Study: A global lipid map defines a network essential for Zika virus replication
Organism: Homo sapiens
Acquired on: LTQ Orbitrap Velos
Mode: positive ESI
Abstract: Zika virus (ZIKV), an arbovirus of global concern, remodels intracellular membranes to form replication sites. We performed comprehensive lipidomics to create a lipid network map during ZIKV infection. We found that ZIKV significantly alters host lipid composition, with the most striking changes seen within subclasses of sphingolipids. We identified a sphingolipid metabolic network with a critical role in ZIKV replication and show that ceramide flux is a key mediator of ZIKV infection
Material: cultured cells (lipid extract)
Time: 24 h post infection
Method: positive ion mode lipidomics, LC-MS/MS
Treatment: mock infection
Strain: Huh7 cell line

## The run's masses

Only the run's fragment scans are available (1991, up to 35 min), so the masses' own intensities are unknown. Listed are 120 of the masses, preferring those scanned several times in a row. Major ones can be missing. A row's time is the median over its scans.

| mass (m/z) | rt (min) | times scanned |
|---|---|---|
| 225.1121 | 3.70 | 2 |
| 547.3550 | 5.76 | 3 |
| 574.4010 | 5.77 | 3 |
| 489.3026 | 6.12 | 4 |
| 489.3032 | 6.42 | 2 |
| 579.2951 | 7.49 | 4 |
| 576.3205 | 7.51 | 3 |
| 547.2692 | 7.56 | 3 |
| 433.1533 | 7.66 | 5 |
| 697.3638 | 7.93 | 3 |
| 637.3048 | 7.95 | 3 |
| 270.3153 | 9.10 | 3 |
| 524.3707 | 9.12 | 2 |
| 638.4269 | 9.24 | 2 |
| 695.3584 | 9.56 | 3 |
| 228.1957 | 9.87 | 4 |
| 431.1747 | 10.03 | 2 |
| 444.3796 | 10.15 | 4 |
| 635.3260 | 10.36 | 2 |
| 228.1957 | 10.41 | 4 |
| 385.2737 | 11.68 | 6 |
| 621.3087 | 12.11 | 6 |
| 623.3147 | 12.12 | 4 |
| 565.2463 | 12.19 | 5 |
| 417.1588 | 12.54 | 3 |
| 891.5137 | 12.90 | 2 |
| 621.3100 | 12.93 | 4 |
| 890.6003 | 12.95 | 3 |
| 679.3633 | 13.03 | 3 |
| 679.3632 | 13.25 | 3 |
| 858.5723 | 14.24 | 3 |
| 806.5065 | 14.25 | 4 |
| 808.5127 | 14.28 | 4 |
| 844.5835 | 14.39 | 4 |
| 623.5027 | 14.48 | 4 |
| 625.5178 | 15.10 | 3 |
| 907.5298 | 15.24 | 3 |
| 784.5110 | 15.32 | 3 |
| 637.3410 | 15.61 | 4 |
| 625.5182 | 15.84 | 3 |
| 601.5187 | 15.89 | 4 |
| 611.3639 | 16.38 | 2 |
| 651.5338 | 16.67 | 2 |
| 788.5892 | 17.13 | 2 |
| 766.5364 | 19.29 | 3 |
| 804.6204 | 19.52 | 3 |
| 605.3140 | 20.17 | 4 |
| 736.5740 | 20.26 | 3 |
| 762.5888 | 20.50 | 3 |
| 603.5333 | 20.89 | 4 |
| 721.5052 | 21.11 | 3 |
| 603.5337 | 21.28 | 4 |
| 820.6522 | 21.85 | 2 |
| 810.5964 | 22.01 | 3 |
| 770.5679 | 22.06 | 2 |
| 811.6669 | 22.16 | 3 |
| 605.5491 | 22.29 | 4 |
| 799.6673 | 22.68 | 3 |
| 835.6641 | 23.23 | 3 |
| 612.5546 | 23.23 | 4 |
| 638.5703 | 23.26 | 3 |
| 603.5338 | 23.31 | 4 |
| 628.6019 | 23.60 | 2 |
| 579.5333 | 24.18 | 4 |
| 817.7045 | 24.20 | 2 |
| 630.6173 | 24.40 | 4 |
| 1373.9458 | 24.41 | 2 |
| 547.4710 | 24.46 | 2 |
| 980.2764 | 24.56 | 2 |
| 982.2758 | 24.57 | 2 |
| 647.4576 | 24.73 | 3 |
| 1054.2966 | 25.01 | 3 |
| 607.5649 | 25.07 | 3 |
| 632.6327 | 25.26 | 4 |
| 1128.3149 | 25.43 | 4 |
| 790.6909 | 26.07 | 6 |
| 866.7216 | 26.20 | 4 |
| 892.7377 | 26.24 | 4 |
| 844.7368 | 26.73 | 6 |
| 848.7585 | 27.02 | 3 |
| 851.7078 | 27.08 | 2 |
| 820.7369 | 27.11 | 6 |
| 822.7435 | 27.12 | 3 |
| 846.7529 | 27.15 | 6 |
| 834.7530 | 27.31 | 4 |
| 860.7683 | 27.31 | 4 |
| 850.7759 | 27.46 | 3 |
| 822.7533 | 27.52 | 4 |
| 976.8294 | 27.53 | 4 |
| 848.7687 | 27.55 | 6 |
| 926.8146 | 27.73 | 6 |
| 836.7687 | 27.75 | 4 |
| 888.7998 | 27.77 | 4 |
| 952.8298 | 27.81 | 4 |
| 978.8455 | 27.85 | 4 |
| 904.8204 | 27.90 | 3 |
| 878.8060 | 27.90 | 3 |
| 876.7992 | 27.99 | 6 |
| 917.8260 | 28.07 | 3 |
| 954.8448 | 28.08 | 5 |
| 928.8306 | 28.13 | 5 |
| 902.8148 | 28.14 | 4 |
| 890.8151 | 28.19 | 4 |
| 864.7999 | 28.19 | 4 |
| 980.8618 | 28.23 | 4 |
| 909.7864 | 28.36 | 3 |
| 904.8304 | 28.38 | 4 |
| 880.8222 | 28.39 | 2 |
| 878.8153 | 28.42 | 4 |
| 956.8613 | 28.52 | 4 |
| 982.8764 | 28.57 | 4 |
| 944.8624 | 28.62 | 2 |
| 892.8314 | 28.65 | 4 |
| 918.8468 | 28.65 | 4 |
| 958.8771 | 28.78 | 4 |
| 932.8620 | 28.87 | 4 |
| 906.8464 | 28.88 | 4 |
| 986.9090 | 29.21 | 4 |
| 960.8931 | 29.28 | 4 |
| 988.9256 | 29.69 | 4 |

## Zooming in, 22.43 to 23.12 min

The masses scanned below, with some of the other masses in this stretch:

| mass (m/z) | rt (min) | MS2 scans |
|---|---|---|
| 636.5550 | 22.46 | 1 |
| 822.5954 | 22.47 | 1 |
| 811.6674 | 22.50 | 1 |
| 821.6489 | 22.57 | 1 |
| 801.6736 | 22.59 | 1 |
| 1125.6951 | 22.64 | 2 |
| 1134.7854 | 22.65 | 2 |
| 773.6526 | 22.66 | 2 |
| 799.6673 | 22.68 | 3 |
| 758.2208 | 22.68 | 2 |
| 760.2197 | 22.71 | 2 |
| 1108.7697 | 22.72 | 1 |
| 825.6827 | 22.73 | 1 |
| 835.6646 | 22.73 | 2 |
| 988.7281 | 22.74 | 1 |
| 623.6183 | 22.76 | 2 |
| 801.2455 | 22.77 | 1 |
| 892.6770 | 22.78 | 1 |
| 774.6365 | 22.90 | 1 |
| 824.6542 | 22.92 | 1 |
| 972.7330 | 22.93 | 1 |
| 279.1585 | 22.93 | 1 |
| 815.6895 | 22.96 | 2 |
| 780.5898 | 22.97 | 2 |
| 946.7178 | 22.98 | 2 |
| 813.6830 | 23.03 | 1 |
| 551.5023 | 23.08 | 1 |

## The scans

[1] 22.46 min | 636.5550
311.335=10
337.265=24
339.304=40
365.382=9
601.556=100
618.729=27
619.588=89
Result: Tentative composition C39H74NO5+. This scan alone may not settle the call. Much of the strong signal is not assigned to this ion.

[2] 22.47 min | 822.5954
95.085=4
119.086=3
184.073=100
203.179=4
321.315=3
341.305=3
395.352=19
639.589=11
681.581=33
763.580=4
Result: Tentative composition C47H85NO8P+. Class: Glycerophospholipids.

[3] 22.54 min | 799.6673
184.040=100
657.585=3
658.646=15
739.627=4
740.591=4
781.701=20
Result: Tentative composition C46H92N2O6P+.

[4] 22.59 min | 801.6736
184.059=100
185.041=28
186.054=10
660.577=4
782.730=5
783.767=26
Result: Tentative composition C46H92N2O6P+. The selected precursor is its M+2 isotope peak.

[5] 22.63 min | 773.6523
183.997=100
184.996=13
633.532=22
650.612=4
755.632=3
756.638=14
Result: Ion formula C44H90N2O6P+; adduct and structure open. This scan alone may not settle the call. Much of the strong signal is not assigned to this ion.

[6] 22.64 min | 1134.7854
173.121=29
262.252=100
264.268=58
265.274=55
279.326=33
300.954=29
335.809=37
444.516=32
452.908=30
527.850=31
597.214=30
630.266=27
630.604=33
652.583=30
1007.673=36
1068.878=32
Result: Tentative composition C60H112NO18+.

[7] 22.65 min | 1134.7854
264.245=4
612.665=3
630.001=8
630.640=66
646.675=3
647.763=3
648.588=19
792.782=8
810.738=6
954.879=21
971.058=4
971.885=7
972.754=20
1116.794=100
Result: Tentative composition C60H112NO18+. This scan alone may not settle the call.

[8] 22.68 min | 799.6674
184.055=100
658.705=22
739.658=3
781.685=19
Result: Ion formula C46H92N2O6P+; adduct and structure open. This scan alone may not settle the call. Much of the strong signal is not assigned to this ion.

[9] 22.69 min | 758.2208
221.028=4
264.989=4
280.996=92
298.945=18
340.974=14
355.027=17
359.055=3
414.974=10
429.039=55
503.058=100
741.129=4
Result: Reads as siloxane background ion. This scan alone may not settle the call.

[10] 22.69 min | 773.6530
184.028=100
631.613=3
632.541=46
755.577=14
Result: Tentatively the lipid SM 39:1;O2 (C44H89N2O6P, [M+H]+). This scan alone may not settle the call.

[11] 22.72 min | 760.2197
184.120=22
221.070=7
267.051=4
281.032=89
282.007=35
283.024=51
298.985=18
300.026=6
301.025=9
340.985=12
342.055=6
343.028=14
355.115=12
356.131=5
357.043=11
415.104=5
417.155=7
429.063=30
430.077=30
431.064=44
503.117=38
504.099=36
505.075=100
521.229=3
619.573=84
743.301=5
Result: Reads as siloxane background ion. This scan alone may not settle the call.

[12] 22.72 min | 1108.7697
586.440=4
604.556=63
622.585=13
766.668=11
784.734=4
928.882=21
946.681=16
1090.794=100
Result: Tentative composition C58H110NO18+. This scan alone may not settle the call. Much of the strong signal is not assigned to this ion.

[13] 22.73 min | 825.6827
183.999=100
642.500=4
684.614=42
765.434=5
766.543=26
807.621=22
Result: Tentative composition C48H94N2O6P+. This scan alone may not settle the call.

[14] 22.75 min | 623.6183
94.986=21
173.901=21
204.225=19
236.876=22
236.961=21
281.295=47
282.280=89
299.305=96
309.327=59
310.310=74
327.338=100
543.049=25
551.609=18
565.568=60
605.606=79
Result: Reads as inorganic or metal-containing ion. This scan alone may not settle the call.

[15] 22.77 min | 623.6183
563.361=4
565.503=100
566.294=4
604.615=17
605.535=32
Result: Reads as inorganic or metal-containing ion. This scan alone may not settle the call.

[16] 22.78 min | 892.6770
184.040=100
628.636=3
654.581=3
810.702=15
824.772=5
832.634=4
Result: Lipid PC 44:5 (C52H94NO8P, [M+H]+); chains and positions are not fixed. This scan alone may not settle the call.

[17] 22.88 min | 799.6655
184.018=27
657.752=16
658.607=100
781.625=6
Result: Tentatively the lipid SM 41:2;O2 (C46H91N2O6P, [M+H]+). This scan alone may not settle the call.

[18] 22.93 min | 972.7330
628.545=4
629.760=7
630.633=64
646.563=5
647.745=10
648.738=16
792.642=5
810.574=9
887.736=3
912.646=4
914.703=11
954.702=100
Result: Tentatively the lipid Hex2Cer 42:2;O2 (C54H101NO13, [M+H]+).

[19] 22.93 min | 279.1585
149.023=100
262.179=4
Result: Ion C16H23O4+, likely [M+H]+ of C16H22O4; structure open. Class: Benzene and substituted derivatives.
Possible structures for C16H22O4 [M+H]+ (probability): Diisobutyl phthalate, CC(C)COC(=O)c1ccccc1C(=O)OCC(C)C, p=0.29; Dibutyl phthalate, CCCCOC(=O)c1ccccc1C(=O)OCCCC, p=0.08; Octyl hydrogen phthalate, CCCCCCCCOC(=O)c1ccccc1C(=O)O, p=0.06; none of these, p=0.57

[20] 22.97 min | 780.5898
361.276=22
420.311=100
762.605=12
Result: Ion formula C45H83NO7P+; adduct and structure open. Class: Glycerophospholipids. This scan alone may not settle the call.

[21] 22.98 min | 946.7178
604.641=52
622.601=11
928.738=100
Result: Ion formula C52H100NO13+; adduct and structure open. This scan alone may not settle the call. Much of the strong signal is not assigned to this ion.

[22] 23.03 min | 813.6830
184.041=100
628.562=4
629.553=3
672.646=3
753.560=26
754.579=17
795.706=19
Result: Tentative composition C47H94N2O6P+. This scan alone may not settle the call.

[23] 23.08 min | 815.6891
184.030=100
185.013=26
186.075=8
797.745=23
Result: Tentative composition C47H94N2O6P+. The selected precursor is its M+2 isotope peak.

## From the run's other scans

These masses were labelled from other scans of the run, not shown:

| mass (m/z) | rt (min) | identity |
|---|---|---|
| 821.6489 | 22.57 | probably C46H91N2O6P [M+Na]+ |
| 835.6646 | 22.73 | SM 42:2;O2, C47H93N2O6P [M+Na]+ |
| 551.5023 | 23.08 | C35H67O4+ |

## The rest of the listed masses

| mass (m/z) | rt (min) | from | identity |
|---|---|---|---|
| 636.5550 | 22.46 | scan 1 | tentatively C39H74NO5+ (the spectrum may be mixed) |
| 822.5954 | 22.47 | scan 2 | tentatively C47H85NO8P+ |
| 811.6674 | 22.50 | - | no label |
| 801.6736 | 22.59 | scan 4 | perhaps an isotope peak of C46H92N2O6P+ |
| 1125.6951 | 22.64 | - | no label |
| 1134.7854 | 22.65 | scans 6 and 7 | tentatively C60H112NO18+ |
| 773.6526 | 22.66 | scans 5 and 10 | tentatively SM 39:1;O2, C44H89N2O6P [M+H]+ |
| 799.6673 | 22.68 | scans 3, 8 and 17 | tentatively SM 41:2;O2, C46H91N2O6P [M+H]+ |
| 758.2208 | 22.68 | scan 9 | probably a siloxane background ion |
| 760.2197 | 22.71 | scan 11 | probably a siloxane background ion |
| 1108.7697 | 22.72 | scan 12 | tentatively C58H110NO18+ (the spectrum may be mixed) |
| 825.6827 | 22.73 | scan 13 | tentatively C48H94N2O6P+ |
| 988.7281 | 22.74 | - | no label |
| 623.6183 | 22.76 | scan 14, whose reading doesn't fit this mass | no label |
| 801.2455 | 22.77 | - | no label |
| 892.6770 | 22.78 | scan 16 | likely PC 44:5, C52H94NO8P [M+H]+ |
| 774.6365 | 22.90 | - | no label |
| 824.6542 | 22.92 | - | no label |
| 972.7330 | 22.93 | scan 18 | tentatively Hex2Cer 42:2;O2, C54H101NO13 [M+H]+ |
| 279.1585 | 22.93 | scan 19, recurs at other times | probably C16H22O4 [M+H]+ (perhaps background, or a peak's tail) |
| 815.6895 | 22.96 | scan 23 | perhaps an isotope peak of C47H94N2O6P+ |
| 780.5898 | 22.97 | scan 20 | probably C45H83NO7P+ |
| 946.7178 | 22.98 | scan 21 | probably C52H100NO13+ (the spectrum may be mixed) |
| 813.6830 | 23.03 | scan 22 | tentatively C47H94N2O6P+ |